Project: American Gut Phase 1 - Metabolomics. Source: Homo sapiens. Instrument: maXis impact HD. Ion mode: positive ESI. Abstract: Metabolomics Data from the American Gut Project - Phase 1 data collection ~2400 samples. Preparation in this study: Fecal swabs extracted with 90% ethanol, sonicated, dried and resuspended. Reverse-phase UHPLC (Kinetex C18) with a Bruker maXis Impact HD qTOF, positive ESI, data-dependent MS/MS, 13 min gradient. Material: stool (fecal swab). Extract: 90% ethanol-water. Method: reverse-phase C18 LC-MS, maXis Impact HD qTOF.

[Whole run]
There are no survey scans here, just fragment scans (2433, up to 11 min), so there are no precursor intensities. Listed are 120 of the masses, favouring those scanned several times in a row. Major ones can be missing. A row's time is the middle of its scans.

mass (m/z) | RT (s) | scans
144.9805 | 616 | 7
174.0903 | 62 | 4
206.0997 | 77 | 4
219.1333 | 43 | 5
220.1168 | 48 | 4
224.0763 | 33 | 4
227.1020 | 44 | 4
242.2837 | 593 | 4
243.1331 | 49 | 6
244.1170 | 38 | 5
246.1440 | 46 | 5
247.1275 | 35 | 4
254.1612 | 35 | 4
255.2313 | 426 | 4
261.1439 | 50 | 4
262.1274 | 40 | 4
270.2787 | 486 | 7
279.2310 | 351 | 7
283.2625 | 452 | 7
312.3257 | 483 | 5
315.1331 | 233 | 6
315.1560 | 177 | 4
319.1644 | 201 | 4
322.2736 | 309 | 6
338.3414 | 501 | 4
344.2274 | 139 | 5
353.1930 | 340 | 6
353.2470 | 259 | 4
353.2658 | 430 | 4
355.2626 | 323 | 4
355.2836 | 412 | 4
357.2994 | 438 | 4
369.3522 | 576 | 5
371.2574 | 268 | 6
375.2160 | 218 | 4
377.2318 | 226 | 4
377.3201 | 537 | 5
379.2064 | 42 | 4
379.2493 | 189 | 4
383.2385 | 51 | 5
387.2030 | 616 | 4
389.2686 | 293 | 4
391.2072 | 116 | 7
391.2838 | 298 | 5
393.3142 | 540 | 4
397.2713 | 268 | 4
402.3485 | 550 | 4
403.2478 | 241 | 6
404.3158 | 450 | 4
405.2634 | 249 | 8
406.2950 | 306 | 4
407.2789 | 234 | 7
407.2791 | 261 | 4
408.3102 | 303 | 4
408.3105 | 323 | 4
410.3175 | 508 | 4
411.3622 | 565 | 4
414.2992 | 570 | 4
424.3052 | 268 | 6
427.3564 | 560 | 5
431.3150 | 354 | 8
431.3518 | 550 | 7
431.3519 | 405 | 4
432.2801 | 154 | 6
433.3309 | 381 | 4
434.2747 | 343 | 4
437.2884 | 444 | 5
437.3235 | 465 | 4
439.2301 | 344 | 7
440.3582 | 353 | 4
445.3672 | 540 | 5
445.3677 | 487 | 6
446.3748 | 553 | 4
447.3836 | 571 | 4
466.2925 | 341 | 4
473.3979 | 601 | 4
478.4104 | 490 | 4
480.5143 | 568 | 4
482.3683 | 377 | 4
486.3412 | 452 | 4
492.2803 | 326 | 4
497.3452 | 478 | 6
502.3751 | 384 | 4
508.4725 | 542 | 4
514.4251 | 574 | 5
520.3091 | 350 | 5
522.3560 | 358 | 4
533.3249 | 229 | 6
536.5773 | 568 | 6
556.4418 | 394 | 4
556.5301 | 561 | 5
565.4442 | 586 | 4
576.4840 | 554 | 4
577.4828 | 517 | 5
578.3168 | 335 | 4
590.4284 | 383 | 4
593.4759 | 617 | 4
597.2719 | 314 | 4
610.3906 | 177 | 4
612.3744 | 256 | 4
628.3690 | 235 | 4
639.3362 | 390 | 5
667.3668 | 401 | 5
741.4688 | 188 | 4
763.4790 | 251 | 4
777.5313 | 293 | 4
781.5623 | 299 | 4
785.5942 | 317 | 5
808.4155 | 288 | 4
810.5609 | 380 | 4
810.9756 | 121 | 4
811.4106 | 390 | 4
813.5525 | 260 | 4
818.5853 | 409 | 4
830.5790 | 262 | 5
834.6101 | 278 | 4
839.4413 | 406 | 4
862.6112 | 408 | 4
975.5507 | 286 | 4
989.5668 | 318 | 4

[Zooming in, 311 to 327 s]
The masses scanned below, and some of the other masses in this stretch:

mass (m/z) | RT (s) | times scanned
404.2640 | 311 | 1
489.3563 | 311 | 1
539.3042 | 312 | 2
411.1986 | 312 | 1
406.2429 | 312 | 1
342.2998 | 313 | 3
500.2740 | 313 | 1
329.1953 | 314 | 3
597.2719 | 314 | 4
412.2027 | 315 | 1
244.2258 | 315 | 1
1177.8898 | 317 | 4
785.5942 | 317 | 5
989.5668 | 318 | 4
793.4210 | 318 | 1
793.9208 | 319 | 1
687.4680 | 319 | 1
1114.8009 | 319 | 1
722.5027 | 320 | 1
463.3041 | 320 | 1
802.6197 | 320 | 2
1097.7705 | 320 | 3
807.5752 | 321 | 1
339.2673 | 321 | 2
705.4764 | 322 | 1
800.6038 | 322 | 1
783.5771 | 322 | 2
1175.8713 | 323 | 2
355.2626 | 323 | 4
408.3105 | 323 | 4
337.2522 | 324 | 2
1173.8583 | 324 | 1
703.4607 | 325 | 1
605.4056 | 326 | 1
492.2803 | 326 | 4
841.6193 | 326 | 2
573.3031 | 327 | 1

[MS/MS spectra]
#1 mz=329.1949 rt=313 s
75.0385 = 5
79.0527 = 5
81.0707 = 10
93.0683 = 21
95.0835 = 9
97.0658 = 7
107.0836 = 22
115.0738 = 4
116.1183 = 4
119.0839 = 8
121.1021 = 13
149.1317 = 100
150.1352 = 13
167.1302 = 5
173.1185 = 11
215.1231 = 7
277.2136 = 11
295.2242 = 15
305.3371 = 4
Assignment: Assigned product ions: 149.1317 C11H17+, 119.0839 C9H11+, 107.0836 C8H11+, 93.0683 C7H9+. Ion formula probably C17H29O6+.
Candidates for C17H28O6 [M+H]+, with the chance of each:
- 2-(1-adamantylmethoxy)-6-(hydroxymethyl)oxane-3,4,5-triol, OCC1OC(OCC23CC4CC(CC(C4)C2)C3)C(O)C(O)C1O, p=18%
- not listed, p=82%

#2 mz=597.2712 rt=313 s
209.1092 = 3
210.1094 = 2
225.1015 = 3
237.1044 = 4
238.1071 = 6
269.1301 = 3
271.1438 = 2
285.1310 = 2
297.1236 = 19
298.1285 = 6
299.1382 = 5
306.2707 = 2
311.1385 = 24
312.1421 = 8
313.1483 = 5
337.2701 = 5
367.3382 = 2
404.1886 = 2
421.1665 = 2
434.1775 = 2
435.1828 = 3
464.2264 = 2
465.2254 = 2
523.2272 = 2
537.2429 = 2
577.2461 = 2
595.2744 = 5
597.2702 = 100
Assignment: Likely formula C34H36N4O6 ([M+H]+, ion C34H37N4O6+). Class: Tetrapyrroles and derivatives.
Candidates for C34H36N4O6 [M+H]+, with the chance of each:
- C=CC1=C(C)C(C=c2[nH]c(=Cc3[nH]c(C=C4NC(=O)C(C)=C4C=C)c(C)c3CCC(=O)O)c(CCC(=O)OC)c2C)=NC1=O (in silico), p=5%
- C=CC1=C(C)C(C=c2[nH]c(=Cc3[nH]c(C=C4NC(=O)C(C)=C4C=C)c(C)c3CCC(=O)OC)c(CCC(=O)O)c2C)=NC1=O (in silico), p=5%
- not listed, p=90%

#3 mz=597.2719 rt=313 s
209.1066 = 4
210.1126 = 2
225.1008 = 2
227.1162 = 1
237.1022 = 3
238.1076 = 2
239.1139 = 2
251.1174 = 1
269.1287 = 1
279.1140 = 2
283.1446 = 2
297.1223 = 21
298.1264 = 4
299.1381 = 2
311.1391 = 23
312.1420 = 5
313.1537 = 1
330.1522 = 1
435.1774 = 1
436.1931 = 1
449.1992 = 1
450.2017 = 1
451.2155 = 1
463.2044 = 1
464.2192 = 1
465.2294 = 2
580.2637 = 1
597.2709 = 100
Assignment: Fragment formulas: 299.1381 C17H19N2O3+, 297.1223 C17H17N2O3+, 283.1446 C22H19+, 237.1022 C15H13N2O+, 225.1008 C14H13N2O+, 209.1066 C14H13N2+. Likely formula C34H36N4O6 ([M+H]+, ion C34H37N4O6+). Class: Tetrapyrroles and derivatives.
Candidates for C34H36N4O6 [M+H]+, with the chance of each:
- C=CC1=C(C)C(C=c2[nH]c(=Cc3[nH]c(C=C4NC(=O)C(C)=C4C=C)c(C)c3CCC(=O)O)c(CCC(=O)OC)c2C)=NC1=O (in silico), p=5%
- C=CC1=C(C)C(C=c2[nH]c(=Cc3[nH]c(C=C4NC(=O)C(C)=C4C=C)c(C)c3CCC(=O)OC)c(CCC(=O)O)c2C)=NC1=O (in silico), p=5%
- not listed, p=90%

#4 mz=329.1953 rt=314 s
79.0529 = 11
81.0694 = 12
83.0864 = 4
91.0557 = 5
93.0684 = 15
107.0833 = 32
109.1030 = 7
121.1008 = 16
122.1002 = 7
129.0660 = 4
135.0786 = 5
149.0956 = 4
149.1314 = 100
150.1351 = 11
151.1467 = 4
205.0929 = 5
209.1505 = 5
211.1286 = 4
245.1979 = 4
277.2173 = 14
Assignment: Likely formula C17H28O6 ([M+H]+, ion C17H29O6+). Class: Carboxylic acids and derivatives.

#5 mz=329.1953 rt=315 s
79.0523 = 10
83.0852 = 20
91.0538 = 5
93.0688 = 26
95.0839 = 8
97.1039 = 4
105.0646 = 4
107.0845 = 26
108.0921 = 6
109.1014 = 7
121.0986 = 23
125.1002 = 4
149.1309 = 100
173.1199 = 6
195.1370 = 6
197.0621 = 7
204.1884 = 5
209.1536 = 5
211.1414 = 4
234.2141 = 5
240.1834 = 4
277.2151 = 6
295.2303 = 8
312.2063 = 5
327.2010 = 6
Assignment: Ion formula probably C17H29O6+.
Candidates for C17H28O6 [M+H]+, with the chance of each:
- 2-(1-adamantylmethoxy)-6-(hydroxymethyl)oxane-3,4,5-triol, OCC1OC(OCC23CC4CC(CC(C4)C2)C3)C(O)C(O)C1O, p=14%
- not listed, p=86%

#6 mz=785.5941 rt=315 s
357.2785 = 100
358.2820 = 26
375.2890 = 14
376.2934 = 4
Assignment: Ion formula C48H81O8+; adduct and structure open. Class: Steroids and steroid derivatives.

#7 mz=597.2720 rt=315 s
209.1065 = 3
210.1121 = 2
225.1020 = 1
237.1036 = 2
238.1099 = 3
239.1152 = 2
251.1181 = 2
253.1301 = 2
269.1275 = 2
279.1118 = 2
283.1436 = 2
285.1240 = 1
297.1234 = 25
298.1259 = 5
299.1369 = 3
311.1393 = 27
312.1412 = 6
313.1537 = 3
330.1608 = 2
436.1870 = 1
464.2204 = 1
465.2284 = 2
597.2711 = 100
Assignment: Likely formula C34H36N4O6 ([M+H]+, ion C34H37N4O6+). Class: Tetrapyrroles and derivatives.
Candidates for C34H36N4O6 [M+H]+, with the chance of each:
- C=CC1=C(C)C(C=c2[nH]c(=Cc3[nH]c(C=C4NC(=O)C(C)=C4C=C)c(C)c3CCC(=O)O)c(CCC(=O)OC)c2C)=NC1=O (in silico), p=5%
- C=CC1=C(C)C(C=c2[nH]c(=Cc3[nH]c(C=C4NC(=O)C(C)=C4C=C)c(C)c3CCC(=O)OC)c(CCC(=O)O)c2C)=NC1=O (in silico), p=5%
- not listed, p=90%

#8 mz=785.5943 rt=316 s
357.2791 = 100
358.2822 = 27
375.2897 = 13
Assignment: Ion formula C48H81O8+; adduct and structure open.

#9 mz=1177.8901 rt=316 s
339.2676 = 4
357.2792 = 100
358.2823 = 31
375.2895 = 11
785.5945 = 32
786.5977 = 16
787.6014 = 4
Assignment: Ion formula probably C71H122N2O9P+. A better scan would help confirm this.

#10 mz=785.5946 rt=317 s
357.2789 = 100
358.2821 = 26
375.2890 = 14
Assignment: Ion formula C48H81O8+; adduct and structure open. Class: Steroids and steroid derivatives.

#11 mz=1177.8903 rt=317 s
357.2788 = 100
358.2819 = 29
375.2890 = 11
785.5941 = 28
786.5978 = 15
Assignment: Ion formula probably C71H122N2O9P+. A better scan would help confirm this.

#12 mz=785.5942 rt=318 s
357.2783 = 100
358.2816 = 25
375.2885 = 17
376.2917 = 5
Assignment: Ion formula C48H81O8+; adduct and structure open. Class: Steroids and steroid derivatives.

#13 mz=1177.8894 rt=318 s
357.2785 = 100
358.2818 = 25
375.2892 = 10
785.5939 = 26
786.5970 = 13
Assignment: Ion formula probably C71H122N2O9P+. A better scan would help confirm this.

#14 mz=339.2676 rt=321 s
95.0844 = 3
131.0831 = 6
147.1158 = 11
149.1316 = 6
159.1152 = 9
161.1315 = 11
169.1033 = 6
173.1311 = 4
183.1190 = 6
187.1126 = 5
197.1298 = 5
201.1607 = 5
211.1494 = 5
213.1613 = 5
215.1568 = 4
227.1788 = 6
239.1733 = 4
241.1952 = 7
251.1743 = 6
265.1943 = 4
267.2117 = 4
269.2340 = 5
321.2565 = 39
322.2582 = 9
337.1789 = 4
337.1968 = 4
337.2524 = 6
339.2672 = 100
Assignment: Ion formula probably C24H35O+.

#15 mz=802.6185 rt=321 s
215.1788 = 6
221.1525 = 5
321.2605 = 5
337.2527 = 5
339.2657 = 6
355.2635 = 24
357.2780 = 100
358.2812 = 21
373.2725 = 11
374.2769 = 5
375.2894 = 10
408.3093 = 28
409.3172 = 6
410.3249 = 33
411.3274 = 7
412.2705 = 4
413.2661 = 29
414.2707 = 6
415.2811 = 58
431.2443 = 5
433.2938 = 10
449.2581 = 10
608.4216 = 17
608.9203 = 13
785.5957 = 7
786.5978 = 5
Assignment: Ion formula C48H84NO8+; adduct and structure open. This ion alone may not settle the call.

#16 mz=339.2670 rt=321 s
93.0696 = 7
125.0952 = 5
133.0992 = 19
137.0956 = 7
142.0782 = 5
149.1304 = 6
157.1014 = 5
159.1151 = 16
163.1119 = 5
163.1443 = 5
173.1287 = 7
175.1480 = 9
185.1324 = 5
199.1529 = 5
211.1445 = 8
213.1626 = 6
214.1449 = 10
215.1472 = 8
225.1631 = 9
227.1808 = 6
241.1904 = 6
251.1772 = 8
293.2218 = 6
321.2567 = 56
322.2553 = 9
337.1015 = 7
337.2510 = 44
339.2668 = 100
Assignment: Ion formula C24H35O+; adduct and structure open.

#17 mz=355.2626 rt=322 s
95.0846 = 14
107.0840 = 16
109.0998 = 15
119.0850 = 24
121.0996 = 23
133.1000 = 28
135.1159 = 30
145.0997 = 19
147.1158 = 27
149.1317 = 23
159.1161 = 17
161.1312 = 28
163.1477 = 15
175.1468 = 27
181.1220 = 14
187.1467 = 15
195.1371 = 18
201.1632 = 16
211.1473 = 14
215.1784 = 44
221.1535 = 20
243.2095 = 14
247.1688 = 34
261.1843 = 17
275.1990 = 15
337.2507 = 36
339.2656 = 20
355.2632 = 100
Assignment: Ion formula C24H35O2+; adduct and structure open. Class: Steroids and steroid derivatives. May be an in-source fragment.

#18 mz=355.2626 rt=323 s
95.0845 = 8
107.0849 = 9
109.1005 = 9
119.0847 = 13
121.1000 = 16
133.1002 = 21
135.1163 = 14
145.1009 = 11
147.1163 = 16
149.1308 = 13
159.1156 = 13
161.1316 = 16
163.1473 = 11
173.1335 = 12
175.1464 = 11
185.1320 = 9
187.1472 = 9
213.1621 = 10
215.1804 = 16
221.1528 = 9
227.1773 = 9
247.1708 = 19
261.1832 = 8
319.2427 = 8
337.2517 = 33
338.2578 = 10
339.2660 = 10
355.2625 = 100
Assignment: Assigned product ions: 337.2517 C24H33O+, 161.1316 C12H17+, 147.1163 C11H15+, 135.1163 C10H15+, 133.1002 C10H13+, 121.1000 C9H13+. Ion formula C24H35O2+; adduct and structure open. Class: Steroids and steroid derivatives.

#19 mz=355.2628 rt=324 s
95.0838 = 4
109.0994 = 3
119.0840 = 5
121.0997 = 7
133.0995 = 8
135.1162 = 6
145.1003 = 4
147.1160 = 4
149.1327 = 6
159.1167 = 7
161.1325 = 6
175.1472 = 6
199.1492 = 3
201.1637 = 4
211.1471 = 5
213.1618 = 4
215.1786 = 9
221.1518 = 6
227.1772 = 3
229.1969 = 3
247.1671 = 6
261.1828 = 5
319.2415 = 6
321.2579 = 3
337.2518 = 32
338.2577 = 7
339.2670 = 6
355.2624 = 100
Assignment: Peaks explained: 337.2518 C24H33O+, 215.1786 C16H23+. Ion formula C24H35O2+; adduct and structure open. Class: Steroids and steroid derivatives. May be an in-source fragment.

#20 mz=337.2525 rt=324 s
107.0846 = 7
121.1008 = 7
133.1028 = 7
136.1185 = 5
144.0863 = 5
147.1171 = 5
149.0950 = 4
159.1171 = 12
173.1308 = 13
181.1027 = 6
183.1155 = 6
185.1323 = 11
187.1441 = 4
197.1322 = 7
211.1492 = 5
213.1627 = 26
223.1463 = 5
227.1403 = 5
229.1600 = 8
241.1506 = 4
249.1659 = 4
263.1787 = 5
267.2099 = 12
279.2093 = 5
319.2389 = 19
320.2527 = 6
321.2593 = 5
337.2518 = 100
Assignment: Assigned product ions: 319.2389 C24H31+, 213.1627 C16H21+, 173.1308 C13H17+. Ion formula probably C24H33O+.

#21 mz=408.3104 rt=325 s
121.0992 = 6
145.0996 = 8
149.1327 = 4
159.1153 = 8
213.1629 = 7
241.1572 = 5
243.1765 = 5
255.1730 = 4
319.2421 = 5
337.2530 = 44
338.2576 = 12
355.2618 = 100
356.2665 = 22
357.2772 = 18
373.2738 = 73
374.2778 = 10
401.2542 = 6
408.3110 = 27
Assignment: Fragment formulas: 373.2738 C24H37O3+, 355.2618 C24H35O2+. Ion formula C24H42NO4+; adduct and structure open. Class: Steroids and steroid derivatives.

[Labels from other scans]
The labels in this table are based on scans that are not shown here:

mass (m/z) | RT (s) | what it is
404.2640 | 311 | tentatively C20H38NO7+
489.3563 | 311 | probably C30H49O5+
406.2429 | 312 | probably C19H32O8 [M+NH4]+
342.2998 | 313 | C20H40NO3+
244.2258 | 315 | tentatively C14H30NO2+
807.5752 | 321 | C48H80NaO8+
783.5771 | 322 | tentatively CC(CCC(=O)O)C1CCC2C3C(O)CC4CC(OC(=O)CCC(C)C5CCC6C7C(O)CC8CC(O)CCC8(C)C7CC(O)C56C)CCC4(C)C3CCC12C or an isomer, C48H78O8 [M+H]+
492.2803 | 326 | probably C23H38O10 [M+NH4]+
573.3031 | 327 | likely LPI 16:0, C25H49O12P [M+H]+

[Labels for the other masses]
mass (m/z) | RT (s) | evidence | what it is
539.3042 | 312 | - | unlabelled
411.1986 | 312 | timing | probably [M+Na]+ of the molecule that gives 406.2429 (C19H32O8)
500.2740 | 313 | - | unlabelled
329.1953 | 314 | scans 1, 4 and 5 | probably C17H28O6 [M+H]+
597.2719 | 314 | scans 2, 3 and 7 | probably C34H36N4O6 [M+H]+
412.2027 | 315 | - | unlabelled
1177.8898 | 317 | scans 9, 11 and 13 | tentatively C71H122N2O9P+
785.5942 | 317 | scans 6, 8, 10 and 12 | C48H81O8+
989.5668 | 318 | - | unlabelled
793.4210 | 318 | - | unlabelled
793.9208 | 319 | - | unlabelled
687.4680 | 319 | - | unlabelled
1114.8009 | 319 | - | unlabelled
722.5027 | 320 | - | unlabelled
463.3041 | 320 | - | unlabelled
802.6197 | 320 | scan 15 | probably C48H84NO8+
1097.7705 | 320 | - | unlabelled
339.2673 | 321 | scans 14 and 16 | tentatively C24H35O+
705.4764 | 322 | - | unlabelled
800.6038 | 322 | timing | probably [M+NH4]+ of the molecule that gives 783.5771 (C48H78O8)
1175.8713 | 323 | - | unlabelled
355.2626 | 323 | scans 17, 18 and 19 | C24H35O2+
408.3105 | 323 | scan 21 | C24H42NO4+
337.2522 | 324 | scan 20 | tentatively C24H33O+
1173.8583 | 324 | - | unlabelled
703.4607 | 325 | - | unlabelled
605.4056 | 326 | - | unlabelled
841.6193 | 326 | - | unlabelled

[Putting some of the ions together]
- At 312 s, 2 masses probably come from one molecule, C19H32O8: 406.2429 [M+NH4]+ and 411.1986 [M+Na]+.
- At 322 s, 2 masses probably come from one molecule, tentatively CC(CCC(=O)O)C1CCC2C3C(O)CC4CC(OC(=O)CCC(C)C5CCC6C7C(O)CC8CC(O)CCC8(C)C7CC(O)C56C)CCC4(C)C3CCC12C or an isomer (C48H78O8): 783.5771 [M+H]+ and 800.6038 [M+NH4]+.